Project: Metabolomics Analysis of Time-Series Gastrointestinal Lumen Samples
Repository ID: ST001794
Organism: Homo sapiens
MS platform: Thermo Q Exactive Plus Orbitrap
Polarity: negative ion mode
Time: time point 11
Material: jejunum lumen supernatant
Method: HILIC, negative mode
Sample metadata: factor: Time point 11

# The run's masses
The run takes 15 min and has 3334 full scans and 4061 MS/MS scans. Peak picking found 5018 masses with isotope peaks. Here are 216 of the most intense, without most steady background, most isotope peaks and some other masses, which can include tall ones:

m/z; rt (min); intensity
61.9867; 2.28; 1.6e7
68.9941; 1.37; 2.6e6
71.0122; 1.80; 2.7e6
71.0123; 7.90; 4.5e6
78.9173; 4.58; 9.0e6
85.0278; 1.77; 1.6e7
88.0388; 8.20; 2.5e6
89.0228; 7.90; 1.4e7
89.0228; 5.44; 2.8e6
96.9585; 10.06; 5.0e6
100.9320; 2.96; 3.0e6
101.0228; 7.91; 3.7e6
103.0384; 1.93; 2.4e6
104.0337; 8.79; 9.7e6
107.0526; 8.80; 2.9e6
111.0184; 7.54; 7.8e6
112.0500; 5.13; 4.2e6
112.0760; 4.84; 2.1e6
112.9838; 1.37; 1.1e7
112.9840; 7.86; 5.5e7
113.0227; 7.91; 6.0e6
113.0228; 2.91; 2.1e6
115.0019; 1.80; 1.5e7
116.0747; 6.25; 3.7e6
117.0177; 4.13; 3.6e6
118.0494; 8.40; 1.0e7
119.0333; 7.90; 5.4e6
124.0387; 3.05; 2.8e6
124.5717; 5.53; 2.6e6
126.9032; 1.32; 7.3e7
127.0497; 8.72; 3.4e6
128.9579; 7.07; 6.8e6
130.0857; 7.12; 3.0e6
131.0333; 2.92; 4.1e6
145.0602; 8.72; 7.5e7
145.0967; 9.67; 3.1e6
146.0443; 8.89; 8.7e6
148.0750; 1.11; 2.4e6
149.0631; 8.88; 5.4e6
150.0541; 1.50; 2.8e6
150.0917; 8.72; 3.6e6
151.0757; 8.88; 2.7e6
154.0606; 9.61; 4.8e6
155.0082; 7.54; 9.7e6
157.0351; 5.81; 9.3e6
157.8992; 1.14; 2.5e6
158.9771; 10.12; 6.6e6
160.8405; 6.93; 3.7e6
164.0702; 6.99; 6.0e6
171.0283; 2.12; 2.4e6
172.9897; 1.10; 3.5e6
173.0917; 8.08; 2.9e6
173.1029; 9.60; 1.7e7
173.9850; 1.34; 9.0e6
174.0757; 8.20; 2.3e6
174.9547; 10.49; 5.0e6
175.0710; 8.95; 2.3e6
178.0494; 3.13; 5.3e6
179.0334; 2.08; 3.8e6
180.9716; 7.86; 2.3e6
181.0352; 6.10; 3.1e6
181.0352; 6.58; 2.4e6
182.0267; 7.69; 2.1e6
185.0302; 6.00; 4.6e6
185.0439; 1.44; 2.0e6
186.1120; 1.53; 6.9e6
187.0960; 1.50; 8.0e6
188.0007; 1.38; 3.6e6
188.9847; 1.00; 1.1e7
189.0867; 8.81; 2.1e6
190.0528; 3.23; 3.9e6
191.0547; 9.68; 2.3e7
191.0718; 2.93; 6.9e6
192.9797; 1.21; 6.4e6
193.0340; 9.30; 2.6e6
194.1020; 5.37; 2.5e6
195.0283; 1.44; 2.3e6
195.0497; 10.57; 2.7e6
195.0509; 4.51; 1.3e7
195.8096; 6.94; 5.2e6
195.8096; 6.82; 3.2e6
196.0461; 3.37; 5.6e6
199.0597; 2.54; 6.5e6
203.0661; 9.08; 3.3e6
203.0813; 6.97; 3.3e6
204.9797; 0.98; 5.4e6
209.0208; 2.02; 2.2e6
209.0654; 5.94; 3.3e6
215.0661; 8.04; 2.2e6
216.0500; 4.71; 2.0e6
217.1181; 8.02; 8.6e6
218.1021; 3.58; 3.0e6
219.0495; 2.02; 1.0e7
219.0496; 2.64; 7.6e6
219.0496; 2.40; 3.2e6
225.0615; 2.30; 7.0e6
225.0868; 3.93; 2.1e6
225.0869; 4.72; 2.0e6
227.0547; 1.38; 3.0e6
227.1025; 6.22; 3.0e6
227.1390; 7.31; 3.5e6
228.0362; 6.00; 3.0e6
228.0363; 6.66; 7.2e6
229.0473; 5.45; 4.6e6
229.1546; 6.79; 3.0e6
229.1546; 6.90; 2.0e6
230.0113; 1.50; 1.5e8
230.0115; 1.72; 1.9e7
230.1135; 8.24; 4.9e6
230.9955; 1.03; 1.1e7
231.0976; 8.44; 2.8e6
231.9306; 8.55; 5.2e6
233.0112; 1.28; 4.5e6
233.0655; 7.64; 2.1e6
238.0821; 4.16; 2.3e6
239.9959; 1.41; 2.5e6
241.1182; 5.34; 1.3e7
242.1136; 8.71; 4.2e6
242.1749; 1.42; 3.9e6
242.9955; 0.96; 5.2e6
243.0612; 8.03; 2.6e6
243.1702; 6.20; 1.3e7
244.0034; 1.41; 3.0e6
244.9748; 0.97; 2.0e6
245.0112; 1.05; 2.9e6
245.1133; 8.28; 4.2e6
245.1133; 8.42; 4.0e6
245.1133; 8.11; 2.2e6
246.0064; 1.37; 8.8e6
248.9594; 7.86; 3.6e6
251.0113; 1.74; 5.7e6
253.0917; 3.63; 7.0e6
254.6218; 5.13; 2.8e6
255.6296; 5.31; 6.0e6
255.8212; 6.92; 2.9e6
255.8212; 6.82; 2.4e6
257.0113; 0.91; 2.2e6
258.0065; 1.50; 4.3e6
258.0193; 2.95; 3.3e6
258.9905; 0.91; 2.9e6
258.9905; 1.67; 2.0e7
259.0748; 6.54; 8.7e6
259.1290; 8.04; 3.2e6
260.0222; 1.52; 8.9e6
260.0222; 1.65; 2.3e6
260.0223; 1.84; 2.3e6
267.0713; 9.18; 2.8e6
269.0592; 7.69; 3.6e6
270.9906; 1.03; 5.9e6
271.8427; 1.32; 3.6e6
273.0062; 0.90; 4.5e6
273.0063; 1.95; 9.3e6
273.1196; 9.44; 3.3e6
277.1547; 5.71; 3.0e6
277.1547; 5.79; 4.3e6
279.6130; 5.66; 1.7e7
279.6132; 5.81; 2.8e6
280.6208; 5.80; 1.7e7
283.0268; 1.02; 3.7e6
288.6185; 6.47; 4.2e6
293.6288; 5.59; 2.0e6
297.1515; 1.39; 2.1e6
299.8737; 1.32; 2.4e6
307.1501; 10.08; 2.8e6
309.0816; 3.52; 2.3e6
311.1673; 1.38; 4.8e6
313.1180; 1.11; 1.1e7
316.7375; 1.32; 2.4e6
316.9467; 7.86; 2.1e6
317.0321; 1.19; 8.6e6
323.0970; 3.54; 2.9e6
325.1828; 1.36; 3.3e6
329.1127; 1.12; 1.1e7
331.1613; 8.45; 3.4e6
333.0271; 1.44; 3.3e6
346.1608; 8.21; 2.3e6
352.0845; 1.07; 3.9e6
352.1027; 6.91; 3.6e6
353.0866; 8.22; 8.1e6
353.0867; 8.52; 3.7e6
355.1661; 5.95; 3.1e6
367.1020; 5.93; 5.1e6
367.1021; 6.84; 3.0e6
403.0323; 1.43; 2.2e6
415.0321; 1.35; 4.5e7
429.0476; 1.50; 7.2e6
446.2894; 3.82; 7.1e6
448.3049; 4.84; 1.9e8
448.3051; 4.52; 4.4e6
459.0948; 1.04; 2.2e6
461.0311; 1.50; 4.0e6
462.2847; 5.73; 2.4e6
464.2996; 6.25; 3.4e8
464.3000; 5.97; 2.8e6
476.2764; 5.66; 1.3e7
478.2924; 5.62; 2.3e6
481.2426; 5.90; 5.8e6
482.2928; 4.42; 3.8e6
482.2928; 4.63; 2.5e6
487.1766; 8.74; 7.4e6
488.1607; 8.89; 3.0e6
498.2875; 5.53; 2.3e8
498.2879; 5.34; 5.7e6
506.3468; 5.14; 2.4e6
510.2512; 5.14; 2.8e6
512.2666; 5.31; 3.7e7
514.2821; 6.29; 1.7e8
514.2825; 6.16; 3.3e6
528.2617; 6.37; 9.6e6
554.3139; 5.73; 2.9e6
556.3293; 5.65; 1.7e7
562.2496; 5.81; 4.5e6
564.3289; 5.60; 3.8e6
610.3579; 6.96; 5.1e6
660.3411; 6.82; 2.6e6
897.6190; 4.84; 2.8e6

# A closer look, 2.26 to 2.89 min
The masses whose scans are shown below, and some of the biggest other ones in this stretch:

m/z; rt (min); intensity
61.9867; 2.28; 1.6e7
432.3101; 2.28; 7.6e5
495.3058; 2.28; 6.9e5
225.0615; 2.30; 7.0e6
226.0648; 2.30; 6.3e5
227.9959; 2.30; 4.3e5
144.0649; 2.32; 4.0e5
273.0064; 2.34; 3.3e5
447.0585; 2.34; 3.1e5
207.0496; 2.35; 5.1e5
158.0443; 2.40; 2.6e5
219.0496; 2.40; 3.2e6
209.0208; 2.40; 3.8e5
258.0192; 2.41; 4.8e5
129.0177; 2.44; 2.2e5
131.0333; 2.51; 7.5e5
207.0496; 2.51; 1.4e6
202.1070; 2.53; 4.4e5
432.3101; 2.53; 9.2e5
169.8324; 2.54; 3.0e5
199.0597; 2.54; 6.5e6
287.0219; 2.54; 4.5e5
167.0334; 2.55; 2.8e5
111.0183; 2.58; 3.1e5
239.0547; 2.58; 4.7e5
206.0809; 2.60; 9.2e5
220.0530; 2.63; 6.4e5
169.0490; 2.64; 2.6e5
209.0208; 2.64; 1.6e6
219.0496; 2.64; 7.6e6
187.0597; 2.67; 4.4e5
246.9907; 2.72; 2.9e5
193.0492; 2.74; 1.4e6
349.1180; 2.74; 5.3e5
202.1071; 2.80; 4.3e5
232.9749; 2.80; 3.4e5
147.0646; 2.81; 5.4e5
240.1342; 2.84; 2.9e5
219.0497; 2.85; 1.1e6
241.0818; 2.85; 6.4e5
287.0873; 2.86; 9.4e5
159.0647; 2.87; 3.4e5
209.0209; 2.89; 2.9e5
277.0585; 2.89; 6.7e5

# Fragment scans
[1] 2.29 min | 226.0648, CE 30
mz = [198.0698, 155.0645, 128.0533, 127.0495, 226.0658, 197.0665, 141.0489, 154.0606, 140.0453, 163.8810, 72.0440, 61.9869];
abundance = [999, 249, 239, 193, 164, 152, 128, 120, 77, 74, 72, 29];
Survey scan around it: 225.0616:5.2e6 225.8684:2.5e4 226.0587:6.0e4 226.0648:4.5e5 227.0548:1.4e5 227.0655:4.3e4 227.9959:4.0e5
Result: The ion is C8H9N4O4-. The selected precursor is its M+1 isotope peak.

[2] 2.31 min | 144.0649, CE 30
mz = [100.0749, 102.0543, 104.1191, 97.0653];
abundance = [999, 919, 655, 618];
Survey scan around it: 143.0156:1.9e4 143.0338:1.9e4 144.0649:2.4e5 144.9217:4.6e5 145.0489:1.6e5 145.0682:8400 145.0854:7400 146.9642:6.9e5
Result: [M-H]- of C6H11NO3; best candidate, uncertain: 4-acetamidobutanoate, CC(=O)NCCCC(=O)O. (p = 0.67).
Assigned peaks: m/z 100.0749 C5H10NO- (loss of CO2); m/z 102.0543 C4H8NO2- (loss of C2H2O)
Candidates for C6H11NO3 [M-H]-, with the chance of each: 4-acetamidobutanoate, CC(=O)NCCCC(=O)O: 0.67; none of these: 0.33

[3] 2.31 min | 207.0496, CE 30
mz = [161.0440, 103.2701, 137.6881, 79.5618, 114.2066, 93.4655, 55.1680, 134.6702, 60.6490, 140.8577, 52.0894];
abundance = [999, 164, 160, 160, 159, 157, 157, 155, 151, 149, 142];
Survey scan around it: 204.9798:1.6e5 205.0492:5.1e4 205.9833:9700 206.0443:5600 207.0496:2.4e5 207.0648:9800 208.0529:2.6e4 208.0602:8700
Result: The ion is C7H11O7-. A better scan would help confirm this.

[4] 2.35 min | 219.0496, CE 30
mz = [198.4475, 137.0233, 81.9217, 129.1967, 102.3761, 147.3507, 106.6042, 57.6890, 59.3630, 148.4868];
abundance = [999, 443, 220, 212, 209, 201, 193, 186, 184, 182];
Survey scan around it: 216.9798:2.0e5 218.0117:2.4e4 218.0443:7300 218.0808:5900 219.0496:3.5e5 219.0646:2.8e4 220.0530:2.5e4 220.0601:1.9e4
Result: Ion formula probably C8H11O7-. A better scan would help confirm this. Much of the strong signal is not assigned to this ion.

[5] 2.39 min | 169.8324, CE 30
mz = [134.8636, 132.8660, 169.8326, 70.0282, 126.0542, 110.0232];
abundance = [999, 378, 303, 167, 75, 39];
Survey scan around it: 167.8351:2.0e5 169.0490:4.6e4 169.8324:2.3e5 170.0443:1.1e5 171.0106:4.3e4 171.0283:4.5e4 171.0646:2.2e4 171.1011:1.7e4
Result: Likely inorganic or metal-containing ion. A better scan would help confirm this. (p = 0.78)

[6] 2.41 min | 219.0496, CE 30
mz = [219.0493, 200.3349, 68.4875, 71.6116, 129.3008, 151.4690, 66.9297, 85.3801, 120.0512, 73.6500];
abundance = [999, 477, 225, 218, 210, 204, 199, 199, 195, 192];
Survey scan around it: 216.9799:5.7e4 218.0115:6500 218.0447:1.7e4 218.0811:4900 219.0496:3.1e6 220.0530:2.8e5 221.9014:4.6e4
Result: Ion formula probably C8H11O7-. A better scan would help confirm this. Much of the strong signal is not assigned to this ion.

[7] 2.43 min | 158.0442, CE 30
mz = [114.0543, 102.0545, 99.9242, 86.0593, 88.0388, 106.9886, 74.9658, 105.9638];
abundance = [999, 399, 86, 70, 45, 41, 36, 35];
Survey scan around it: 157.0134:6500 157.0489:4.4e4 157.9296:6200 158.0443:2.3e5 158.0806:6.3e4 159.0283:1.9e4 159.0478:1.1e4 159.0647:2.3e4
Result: C6H8NO4-; most likely C6H9NO4 as [M-H]-. No structure assigned. (p = 0.78).
Assigned peaks: m/z 86.0593 C4H8NO- (loss of C2O3); m/z 88.0388 C3H6NO2- (loss of C3H2O2); m/z 102.0545 C4H8NO2- (loss of C2O2); m/z 114.0543 C5H8NO2- (loss of CO2)
Candidates for C6H9NO4 [M-H]-, with the chance of each: 2-(2-oxopropanoylamino)propanoic acid, CC(=O)C(=O)NC(C)C(=O)O: 0.30; none of these: 0.70

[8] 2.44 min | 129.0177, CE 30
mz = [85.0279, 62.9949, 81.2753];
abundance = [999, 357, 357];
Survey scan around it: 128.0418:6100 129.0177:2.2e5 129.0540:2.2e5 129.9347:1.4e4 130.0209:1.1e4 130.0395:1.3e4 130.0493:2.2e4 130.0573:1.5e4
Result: The ion is C5H5O4-. Possibly formed in the source. (p = 0.96) The spectrum may be mixed.
Assigned peaks: m/z 85.0279 C4H5O2- (loss of CO2)

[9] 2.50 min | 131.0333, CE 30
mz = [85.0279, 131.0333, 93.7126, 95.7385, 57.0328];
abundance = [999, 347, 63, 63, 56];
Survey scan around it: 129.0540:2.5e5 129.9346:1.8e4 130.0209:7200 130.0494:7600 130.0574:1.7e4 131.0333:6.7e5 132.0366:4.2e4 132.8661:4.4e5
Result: Ion formula probably C5H7O4-. A better scan would help confirm this. (p = 0.87).
Assigned peaks: m/z 57.0328 C3H5O- (loss of C2H2O3); m/z 85.0279 C4H5O2- (loss of CH2O2); m/z 131.0333 C5H7O4- (precursor)

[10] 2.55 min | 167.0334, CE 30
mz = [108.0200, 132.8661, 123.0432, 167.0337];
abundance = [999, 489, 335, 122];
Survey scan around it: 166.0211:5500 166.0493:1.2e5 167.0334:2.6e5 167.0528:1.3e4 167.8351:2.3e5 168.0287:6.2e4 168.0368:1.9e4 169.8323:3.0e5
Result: Ion formula probably C8H7O4-. Another ion of the same compound would help confirm this. (p = 0.57).
Assigned peaks: m/z 108.0200 C6H4O2-•; m/z 123.0432 C7H7O2- (loss of CO2); m/z 167.0337 C8H7O4- (precursor)

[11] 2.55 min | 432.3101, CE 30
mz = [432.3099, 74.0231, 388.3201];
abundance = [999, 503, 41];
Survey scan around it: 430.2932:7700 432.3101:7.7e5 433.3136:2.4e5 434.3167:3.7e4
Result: [M-H]- of C26H43NO4, probably Glycolithocholic acid, CC(CCC(=O)NCC(=O)O)C1CCC2C3CCC4CC(O)CCC4(C)C3CCC12C. (p = 0.74).
Assigned peaks: m/z 74.0231 C2H4NO2- glycinate; m/z 388.3201 C25H42NO2- (loss of CO2); m/z 432.3099 C26H42NO4- (precursor)
Candidates for C26H43NO4 [M-H]-, with the chance of each: Glycolithocholic acid, CC(CCC(=O)NCC(=O)O)C1CCC2C3CCC4CC(O)CCC4(C)C3CCC12C: 0.74; none of these: 0.26

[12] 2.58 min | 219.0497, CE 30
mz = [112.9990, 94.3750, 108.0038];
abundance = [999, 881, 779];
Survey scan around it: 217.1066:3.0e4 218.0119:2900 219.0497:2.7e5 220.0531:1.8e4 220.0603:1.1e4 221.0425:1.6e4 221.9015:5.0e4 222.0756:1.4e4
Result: The ion is C8H11O7-. A better scan would help confirm this. Much of the strong signal is not assigned to this ion.

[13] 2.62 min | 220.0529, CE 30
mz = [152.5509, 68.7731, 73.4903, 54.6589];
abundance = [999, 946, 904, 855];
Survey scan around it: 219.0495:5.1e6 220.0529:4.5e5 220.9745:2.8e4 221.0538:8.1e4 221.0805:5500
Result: Ion formula probably C8H11O7-. The selected precursor is its M+1 isotope peak.

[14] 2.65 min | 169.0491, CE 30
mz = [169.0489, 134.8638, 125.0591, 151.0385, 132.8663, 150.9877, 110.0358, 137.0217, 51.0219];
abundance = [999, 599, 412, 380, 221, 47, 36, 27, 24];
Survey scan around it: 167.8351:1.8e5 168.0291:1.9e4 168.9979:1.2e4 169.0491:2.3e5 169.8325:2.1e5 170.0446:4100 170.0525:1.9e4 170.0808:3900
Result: The ion is C8H9O4-.

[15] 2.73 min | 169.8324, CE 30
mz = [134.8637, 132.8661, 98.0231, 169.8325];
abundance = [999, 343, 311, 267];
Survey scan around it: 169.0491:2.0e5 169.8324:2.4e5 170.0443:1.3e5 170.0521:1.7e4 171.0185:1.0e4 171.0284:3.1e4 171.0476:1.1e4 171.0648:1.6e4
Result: Likely inorganic or metal-containing ion. (p = 0.80)

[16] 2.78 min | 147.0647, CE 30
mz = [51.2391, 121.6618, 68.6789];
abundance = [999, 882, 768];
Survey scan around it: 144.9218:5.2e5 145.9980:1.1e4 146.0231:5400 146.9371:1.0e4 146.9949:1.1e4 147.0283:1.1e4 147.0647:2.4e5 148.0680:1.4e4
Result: Ion formula probably C6H11O4-. A better scan would help confirm this. Much of the strong signal is not assigned to this ion.

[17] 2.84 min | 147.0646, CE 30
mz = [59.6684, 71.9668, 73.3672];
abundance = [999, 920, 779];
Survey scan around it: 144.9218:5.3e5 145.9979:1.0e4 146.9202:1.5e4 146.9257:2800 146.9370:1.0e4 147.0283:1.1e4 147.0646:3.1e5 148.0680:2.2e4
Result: Ion formula probably C6H11O4-. A better scan would help confirm this. Much of the strong signal is not assigned to this ion.

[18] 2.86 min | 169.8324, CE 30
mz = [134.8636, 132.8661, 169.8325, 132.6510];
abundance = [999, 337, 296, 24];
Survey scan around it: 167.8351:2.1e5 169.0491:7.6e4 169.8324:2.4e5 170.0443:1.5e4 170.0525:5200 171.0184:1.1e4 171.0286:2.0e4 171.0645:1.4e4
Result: Likely inorganic or metal-containing ion. A better scan would help confirm this. (p = 0.78)

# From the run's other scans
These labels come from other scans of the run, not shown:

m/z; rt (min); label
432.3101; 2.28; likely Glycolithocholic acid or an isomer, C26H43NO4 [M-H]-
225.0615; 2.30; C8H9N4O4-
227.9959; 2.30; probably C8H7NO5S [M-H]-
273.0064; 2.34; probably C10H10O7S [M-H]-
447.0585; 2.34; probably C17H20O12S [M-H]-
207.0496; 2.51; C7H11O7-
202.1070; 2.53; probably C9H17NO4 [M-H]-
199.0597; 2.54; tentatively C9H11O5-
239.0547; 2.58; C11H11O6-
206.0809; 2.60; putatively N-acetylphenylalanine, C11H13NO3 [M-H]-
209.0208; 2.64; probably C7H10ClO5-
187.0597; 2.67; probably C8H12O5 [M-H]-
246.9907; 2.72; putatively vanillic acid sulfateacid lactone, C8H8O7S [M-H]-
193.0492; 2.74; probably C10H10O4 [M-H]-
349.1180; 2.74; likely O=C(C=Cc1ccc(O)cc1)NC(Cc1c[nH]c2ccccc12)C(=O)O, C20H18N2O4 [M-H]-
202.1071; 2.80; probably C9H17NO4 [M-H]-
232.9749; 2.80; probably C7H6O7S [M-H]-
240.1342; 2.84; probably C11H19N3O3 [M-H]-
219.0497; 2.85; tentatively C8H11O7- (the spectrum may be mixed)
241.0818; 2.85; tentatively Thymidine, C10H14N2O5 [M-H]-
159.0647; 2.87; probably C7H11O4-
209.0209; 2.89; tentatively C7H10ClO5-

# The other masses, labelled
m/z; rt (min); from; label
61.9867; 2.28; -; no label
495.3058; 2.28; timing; probably [M+NO3]- of the molecule that gives 432.3101 (likely Glycolithocholic acid or an isomer)
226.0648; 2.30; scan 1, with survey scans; probably an isotope peak of 225.0615
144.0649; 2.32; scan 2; tentatively 4-acetamidobutanoate, C6H11NO3 [M-H]-
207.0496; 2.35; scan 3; probably C7H11O7-
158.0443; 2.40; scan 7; probably C6H9NO4 [M-H]-
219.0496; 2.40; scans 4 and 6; tentatively C8H11O7- (the spectrum may be mixed)
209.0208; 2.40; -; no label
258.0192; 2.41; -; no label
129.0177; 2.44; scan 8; probably C5H5O4- (the spectrum may be mixed)
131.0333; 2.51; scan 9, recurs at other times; tentatively C5H7O4- (perhaps background, or a peak's tail)
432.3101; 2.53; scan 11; likely Glycolithocholic acid, C26H43NO4 [M-H]-
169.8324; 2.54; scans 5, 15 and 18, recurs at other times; probably an inorganic or metal-containing ion (perhaps background, or a peak's tail)
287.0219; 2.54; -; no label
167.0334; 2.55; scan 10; tentatively C8H7O4-
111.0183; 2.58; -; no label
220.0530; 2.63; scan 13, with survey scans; probably an isotope peak of 219.0496
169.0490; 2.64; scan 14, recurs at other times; probably C8H9O4- (perhaps background, or a peak's tail)
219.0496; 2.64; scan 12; probably C8H11O7- (the spectrum may be mixed)
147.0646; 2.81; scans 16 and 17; tentatively C6H11O4- (the spectrum may be mixed)
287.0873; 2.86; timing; probably [M+HCOO]- of the molecule that gives 241.0818 (tentatively Thymidine)
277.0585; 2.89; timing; probably [M+Cl]- of the molecule that gives 241.0818 (tentatively Thymidine)

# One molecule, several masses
- At 2.28 min, 2 masses probably come from one molecule, likely Glycolithocholic acid or an isomer (C26H43NO4): 432.3101 [M-H]- and 495.3058 [M+NO3]-.
- At 2.85 min, 3 masses probably come from one molecule, tentatively Thymidine (C10H14N2O5): 241.0818 [M-H]-, 287.0873 [M+HCOO]- and 277.0585 [M+Cl]-.